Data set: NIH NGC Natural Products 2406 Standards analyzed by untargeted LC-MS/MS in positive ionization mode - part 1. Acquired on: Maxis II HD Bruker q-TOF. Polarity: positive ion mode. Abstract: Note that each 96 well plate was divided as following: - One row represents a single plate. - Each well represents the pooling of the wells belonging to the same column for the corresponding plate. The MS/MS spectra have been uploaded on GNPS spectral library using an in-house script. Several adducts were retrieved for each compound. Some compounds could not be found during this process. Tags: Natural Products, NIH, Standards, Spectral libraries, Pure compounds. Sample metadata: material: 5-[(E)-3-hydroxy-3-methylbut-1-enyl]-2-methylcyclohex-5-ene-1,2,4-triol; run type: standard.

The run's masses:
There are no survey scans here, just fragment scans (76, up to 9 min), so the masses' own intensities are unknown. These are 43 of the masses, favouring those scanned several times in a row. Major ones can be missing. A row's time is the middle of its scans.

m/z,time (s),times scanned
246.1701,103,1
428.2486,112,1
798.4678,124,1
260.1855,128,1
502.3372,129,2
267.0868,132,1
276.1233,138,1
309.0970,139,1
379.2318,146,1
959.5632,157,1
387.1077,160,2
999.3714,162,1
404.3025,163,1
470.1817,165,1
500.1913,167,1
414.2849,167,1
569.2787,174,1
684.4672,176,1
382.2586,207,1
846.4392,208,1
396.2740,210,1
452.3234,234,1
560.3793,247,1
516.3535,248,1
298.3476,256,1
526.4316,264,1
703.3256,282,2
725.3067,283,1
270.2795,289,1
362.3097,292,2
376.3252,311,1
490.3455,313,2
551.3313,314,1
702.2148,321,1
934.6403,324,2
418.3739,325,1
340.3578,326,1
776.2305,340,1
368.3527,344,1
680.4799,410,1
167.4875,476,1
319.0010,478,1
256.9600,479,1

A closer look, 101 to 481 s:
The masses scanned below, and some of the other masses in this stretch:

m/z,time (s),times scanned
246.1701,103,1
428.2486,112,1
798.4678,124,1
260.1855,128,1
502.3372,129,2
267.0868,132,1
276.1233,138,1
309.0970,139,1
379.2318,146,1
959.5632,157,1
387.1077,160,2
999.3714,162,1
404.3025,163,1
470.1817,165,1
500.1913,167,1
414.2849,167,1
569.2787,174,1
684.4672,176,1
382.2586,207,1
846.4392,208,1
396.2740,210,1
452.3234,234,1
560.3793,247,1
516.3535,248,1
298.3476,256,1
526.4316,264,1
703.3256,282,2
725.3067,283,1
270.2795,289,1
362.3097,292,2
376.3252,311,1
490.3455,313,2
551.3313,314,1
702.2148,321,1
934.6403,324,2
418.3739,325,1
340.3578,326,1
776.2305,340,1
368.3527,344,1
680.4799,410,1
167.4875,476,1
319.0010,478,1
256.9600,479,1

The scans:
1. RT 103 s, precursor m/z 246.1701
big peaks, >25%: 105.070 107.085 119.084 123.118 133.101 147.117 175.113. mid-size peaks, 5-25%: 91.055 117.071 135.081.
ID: Likely formula C12H20O4 ([M+NH4]+, ion C12H24NO4+).
Peaks: 91.055 C7H7+ | 105.070 C8H9+ | 107.085 C8H11+ | 117.071 C9H9+ | 123.118 C9H15+ | 133.101 C10H13+ | 135.081 C9H11O+ | 147.117 C11H15+ | 175.113 C12H15O+
Structure candidates for C12H20O4 [M+NH4]+, most likely first: CC(C)(O)C=CC1=CC(O)C(C)(O)CC1O (0.13) | not listed (0.87)

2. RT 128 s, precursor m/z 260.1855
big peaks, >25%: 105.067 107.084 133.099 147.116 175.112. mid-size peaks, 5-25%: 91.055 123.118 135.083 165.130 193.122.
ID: The ion is C13H26NO4+.
Peaks: 91.055 C7H7+ | 107.084 C8H11+ | 123.118 C9H15+ | 133.099 C10H13+ | 147.116 C11H15+ | 175.112 C12H15O+ | 193.122 C12H17O2+
Structure candidates for C13H22O4 [M+NH4]+, most likely first: COC(C)(C)C=CC1=CC(O)C(C)(O)CC1O (0.15) | not listed (0.85)

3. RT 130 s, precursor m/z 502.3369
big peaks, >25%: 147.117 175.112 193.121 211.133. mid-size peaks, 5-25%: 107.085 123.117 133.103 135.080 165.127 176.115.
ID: Ion formula probably C26H48NO8+.
Peaks: 107.085 C8H11+ | 123.117 C9H15+ | 135.080 C9H11O+ | 147.117 C11H15+ | 165.127 C11H17O+ | 175.112 C12H15O+ | 193.121 C12H17O2+ | 211.133 C12H19O3+
Structure candidates for C26H44O8 [M+NH4]+, most likely first: Pseudomonic acid C, CC(=CC(=O)OCCCCCCCCC(=O)O)CC1OCC(CC=CC(C)C(C)O)C(O)C1O (0.12) | not listed (0.88)

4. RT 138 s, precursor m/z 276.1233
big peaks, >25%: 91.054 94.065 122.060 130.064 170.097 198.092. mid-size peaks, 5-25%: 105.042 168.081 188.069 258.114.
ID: Likely 3-(4-Formylanilino)-8-hydroxyocta-4,6-dienoic acid, O=Cc1ccc(NC(C=CC=CCO)CC(=O)O)cc1 (C15H17NO4, [M+H]+).
Peaks: 91.054 C7H7+ benzyl/tropylium | 94.065 C6H8N+ | 122.060 C7H8NO+ (*Nc1ccc(C=O)cc1) | 130.064 C9H8N+ | 168.081 C12H10N+ | 170.097 C12H12N+ | 188.069 C11H10NO2+ (C4H8O2 lost) | 198.092 C13H12NO+ (C2H6O3 lost) | 258.114 C15H16NO3+ (H2O lost)
Structure candidates for C15H17NO4 [M+H]+, most likely first: 3-(4-Formylanilino)-8-hydroxyocta-4,6-dienoic acid, O=Cc1ccc(NC(C=CC=CCO)CC(=O)O)cc1 (0.82) | Obscurolide A2, CC(O)C=CC1OC(=O)CC1Nc1ccc(C=O)cc1 (0.09) | not listed (0.09)

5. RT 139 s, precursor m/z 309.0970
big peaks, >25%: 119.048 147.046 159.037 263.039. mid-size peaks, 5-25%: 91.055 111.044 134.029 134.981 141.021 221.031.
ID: Ion formula probably C15H17O7+. Some main peaks are unassigned, so the spectrum may be mixed.

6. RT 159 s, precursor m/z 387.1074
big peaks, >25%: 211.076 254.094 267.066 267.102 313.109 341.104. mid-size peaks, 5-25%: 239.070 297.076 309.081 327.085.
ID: Likely formula C20H18O8 ([M+H]+, ion C20H19O8+). Likely class: Benzene and substituted derivatives.
Peaks: 211.076 C14H11O2+ | 239.070 C15H11O3+ | 267.066 C16H11O4+ | 267.102 C17H15O3+ | 297.076 C17H13O5+ (C3H6O3 lost) | 313.109 C18H17O5+ (C2H2O3 lost) | 327.085 C18H15O6+ (C2H4O2 lost) | 341.104 C19H17O6+ (CH2O2 lost)
Structure candidates for C20H18O8 [M+H]+, most likely first: Terphenolide, COc1cc(-c2ccc(O)cc2)c(OC)c(O)c1C1=CC(=O)OC1CC(=O)O (0.30) | COc1c(C2=CC(=O)CC(OC)C(=O)O2)cc(O)c(-c2ccc(O)cc2)c1O (0.10) | COc1cc(C2=CC(=O)OC2CC(=O)O)c(OC)c(O)c1-c1ccc(O)cc1 (0.04) | not listed (0.56)

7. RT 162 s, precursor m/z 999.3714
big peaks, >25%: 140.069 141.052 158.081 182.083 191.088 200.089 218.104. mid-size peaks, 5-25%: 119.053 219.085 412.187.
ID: Ion formula probably C52H59N2O18+. Another ion of the same compound would help confirm this.
Peaks: 141.052 C2H9N2O5+ | 158.081 C7H12NO3+ | 191.088 C15H11+ | 218.104 C9H16NO5+ | 219.085 C9H15O6+

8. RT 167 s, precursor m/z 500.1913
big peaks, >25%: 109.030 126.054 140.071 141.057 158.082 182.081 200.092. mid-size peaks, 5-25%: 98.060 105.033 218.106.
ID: [M+H]+ of C26H29NO9; probably COCC1OC(OC2OC(=O)C(C(O)c3ccccc3)=C2c2ccccc2)C(NC(C)=O)C(O)C1O or a near isomer. Likely class: Organooxygen compounds.
Peaks: 98.060 C5H8NO+ | 105.033 C7H5O+ | 109.030 C6H5O2+ | 126.054 C6H8NO2+ | 140.071 C7H10NO2+ | 158.082 C7H12NO3+ | 182.081 C9H12NO3+ | 200.092 C9H14NO4+
Structure candidates for C26H29NO9 [M+H]+, most likely first: COCC1OC(OC2OC(=O)C(C(O)c3ccccc3)=C2c2ccccc2)C(NC(C)=O)C(O)C1O (0.42) | Malfilamentoside B, COCC1OC(OC2OC(=O)C(c3ccccc3)=C2C(O)c2ccccc2)C(NC(C)=O)C(O)C1O (0.16) | not listed (0.42)

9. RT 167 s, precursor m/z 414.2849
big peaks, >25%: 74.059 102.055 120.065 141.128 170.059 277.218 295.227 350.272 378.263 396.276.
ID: Ion formula probably C22H40NO6+.
Peaks: 74.059 C3H8NO+ | 102.055 C4H8NO2+ | 120.065 C4H10NO3+ | 141.128 C9H17O+ | 170.059 C11H8NO+ | 277.218 C18H29O2+ | 295.227 C18H31O3+ | 350.272 C21H36NO3+ (CH2O2 + H2O lost) | 378.263 C22H36NO4+ (2 H2O lost) | 396.276 C22H38NO5+ (H2O lost)

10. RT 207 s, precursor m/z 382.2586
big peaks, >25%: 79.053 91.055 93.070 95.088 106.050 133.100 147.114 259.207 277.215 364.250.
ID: Ion formula probably C21H36NO5+.
Peaks: 79.053 C6H7+ | 91.055 C7H7+ | 93.070 C7H9+ | 133.100 C10H13+ | 259.207 C18H27O+ | 277.215 C18H29O2+ | 364.250 C21H34NO4+ (H2O lost)

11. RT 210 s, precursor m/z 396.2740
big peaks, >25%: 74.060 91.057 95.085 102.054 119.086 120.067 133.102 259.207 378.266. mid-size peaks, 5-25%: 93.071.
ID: Likely formula C22H37NO5 ([M+H]+, ion C22H38NO5+).
Peaks: 74.060 C3H8NO+ | 93.071 C7H9+ | 95.085 C7H11+ | 102.054 C4H8NO2+ | 119.086 C9H11+ | 120.067 C4H10NO3+ | 133.102 C10H13+ | 259.207 C18H27O+ | 378.266 C22H36NO4+ (H2O lost)

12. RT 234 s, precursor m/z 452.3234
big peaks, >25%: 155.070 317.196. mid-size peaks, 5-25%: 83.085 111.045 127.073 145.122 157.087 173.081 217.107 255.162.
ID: [M+NH4]+ of C22H42O8; best candidate, uncertain: Bis[2-(2-butoxyethoxy)ethyl] hexandioate, CCCCOCCOCCOC(=O)CCCCC(=O)OCCOCCOCCCC.
Peaks: 83.085 C6H11+ | 111.045 C6H7O2+ | 145.122 C8H17O2+ | 155.070 C8H11O3+ | 157.087 C8H13O3+ | 173.081 C8H13O4+ | 217.107 C10H17O5+
Structure candidates for C22H42O8 [M+NH4]+, most likely first: Bis[2-(2-butoxyethoxy)ethyl] hexandioate, CCCCOCCOCCOC(=O)CCCCC(=O)OCCOCCOCCCC (0.59) | not listed (0.41)

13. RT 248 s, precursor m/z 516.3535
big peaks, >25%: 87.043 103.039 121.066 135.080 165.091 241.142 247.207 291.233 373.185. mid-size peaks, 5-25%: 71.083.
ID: [M+NH4]+ of C27H46O8; best candidate, uncertain: CCCCCCCCCc1ccc(OCCOCCOCCOCCOCCOCC(=O)O)cc1.
Peaks: 87.043 C4H7O2+ | 103.039 C4H7O3+ | 121.066 C8H9O+ | 135.080 C9H11O+ | 165.091 C10H13O2+ | 241.142 C13H21O4+ | 247.207 C17H27O+ | 291.233 C19H31O2+ | 373.185 C18H29O8+
Structure candidates for C27H46O8 [M+NH4]+, most likely first: CCCCCCCCCc1ccc(OCCOCCOCCOCCOCCOCC(=O)O)cc1 (0.59) | CCC(C)CCC(CC)c1ccc(OCCOCCOCCOCCOCCOCC(=O)O)cc1 (0.04) | not listed (0.37)

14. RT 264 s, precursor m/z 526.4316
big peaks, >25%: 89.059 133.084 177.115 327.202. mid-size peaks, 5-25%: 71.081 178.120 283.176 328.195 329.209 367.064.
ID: The ion is C27H60NO8+.
Peaks: 283.176 C12H27O7+ | 327.202 C14H31O8+ | 328.195 C13H30NO8+

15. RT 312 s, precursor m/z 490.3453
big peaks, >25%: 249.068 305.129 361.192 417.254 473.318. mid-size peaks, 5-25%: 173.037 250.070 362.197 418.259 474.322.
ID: Ion formula probably C29H49NO3P+. Likely class: Benzene and substituted derivatives. A better scan would help confirm this.
Peaks: 305.129 C17H22O3P+ | 361.192 C21H30O3P+ | 417.254 C25H38O3P+ (C4H11N lost) | 473.318 C29H46O3P+ (NH3 lost)
Structure candidates for C29H45O3P [M+NH4]+, most likely first: bis(2,4-ditert-butylphenyl) methyl phosphite, COP(Oc1ccc(C(C)(C)C)cc1C(C)(C)C)Oc1ccc(C(C)(C)C)cc1C(C)(C)C (0.25) | CC(C)(C)c1ccc(OP(C)(=O)Oc2ccc(C(C)(C)C)cc2C(C)(C)C)c(C(C)(C)C)c1 (0.07) | not listed (0.68)

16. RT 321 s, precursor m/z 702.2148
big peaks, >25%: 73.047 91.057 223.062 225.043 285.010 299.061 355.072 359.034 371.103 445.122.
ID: Likely siloxane background ion.

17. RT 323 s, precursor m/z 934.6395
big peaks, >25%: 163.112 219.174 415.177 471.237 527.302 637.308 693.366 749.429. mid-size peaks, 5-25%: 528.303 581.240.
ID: Likely CC(C)(C)c1cc(CCC(=O)OCC(CO)(COC(=O)CCc2cc(C(C)(C)C)c(O)c(C(C)(C)C)c2)COC(=O)CCc2cc(C(C)(C)C)c(O)c(C(C)(C)C)c2)cc(C(C)(C)C)c1O (C56H84O10, [M+NH4]+).
Peaks: 163.112 C11H15O+ | 219.174 C15H23O+ (*Cc1cc(C(C)(C)C)c(O)c(C(C)(C)C)c1) | 415.177 C23H27O7+ | 527.302 C31H43O7+ | 581.240 C32H37O10+ | 637.308 C36H45O10+ | 693.366 C40H53O10+ | 749.429 C44H61O10+
Structure candidates for C56H84O10 [M+NH4]+, most likely first: CC(C)(C)c1cc(CCC(=O)OCC(CO)(COC(=O)CCc2cc(C(C)(C)C)c(O)c(C(C)(C)C)c2)COC(=O)CCc2cc(C(C)(C)C)c(O)c(C(C)(C)C)c2)cc(C(C)(C)C)c1O (0.74) | not listed (0.26)

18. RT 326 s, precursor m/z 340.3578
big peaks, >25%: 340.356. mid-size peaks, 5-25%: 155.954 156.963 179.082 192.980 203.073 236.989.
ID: The ion is C22H46NO+. A better scan would help confirm this.

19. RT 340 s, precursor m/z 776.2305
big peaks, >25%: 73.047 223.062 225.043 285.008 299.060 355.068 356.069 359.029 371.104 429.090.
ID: Likely siloxane background ion.

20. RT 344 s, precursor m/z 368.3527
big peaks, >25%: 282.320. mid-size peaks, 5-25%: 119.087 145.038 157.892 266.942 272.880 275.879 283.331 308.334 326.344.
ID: The ion is C23H46NO2+. A better scan would help confirm this. Some main peaks are unassigned, so the spectrum may be mixed.

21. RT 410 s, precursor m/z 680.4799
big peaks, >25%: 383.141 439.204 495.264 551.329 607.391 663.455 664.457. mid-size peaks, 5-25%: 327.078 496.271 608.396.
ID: Likely Tris(2,4-di-tert-butylphenyl)phosphate, CC(C)(C)c1ccc(OP(=O)(Oc2ccc(C(C)(C)C)cc2C(C)(C)C)Oc2ccc(C(C)(C)C)cc2C(C)(C)C)c(C(C)(C)C)c1 (C42H63O4P, [M+NH4]+). Likely class: Organic phosphoric acids and derivatives.
Peaks: 383.141 C22H24O4P+ | 439.204 C26H32O4P+ | 495.264 C30H40O4P+ | 551.329 C34H48O4P+ | 607.391 C38H56O4P+ (C4H11N lost) | 663.455 C42H64O4P+ (NH3 lost)
Structure candidates for C42H63O4P [M+NH4]+, most likely first: Tris(2,4-di-tert-butylphenyl)phosphate, CC(C)(C)c1ccc(OP(=O)(Oc2ccc(C(C)(C)C)cc2C(C)(C)C)Oc2ccc(C(C)(C)C)cc2C(C)(C)C)c(C(C)(C)C)c1 (0.85) | not listed (0.15)

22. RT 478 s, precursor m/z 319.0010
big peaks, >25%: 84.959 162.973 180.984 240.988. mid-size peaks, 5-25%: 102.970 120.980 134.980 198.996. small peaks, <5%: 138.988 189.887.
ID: Likely inorganic or metal-containing ion.

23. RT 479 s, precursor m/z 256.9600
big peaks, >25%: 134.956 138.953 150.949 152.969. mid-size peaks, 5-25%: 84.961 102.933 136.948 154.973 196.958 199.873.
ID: Likely inorganic or metal-containing ion.

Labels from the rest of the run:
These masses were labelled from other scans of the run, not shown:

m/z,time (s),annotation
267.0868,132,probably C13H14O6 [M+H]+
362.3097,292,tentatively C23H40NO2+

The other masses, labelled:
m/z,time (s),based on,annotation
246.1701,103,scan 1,probably C12H20O4 [M+NH4]+
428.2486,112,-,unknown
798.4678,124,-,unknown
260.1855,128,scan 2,C13H26NO4+
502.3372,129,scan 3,tentatively C26H48NO8+
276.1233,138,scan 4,"likely 3-(4-Formylanilino)-8-hydroxyocta-4,6-dienoic acid, C15H17NO4 [M+H]+"
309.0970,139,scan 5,tentatively C15H17O7+ (the spectrum may be mixed)
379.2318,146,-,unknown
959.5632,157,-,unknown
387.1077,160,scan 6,probably C20H18O8 [M+H]+
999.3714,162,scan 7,tentatively C52H59N2O18+
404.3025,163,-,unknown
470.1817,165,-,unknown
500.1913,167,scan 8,"likely COCC1OC(OC2OC(=O)C(C(O)c3ccccc3)=C2c2ccccc2)C(NC(C)=O)C(O)C1O or an isomer, C26H29NO9 [M+H]+"
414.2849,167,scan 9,tentatively C22H40NO6+
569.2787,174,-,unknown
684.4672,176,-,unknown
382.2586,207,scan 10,tentatively C21H36NO5+
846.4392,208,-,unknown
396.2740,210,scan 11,probably C22H37NO5 [M+H]+
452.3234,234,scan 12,"tentatively Bis[2-(2-butoxyethoxy)ethyl] hexandioate, C22H42O8 [M+NH4]+, usually a lab contaminant"
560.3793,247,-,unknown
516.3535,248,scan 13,"tentatively CCCCCCCCCc1ccc(OCCOCCOCCOCCOCCOCC(=O)O)cc1, C27H46O8 [M+NH4]+, usually a lab contaminant"
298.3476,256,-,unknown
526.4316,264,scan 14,C27H60NO8+
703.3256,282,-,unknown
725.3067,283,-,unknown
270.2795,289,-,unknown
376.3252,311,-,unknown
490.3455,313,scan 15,tentatively C29H49NO3P+
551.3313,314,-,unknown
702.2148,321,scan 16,probably a siloxane background ion
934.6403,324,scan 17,"likely CC(C)(C)c1cc(CCC(=O)OCC(CO)(COC(=O)CCc2cc(C(C)(C)C)c(O)c(C(C)(C)C)c2)COC(=O)CCc2cc(C(C)(C)C)c(O)c(C(C)(C)C)c2)cc(C(C)(C)C)c1O, C56H84O10 [M+NH4]+, usually a lab contaminant"
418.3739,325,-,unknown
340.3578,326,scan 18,probably C22H46NO+
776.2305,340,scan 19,probably a siloxane background ion
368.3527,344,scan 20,probably C23H46NO2+ (the spectrum may be mixed)
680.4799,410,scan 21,"likely Tris(2,4-di-tert-butylphenyl)phosphate, C42H63O4P [M+NH4]+, usually a lab contaminant"
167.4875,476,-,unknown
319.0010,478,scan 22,probably an inorganic or metal-containing ion
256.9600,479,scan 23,probably an inorganic or metal-containing ion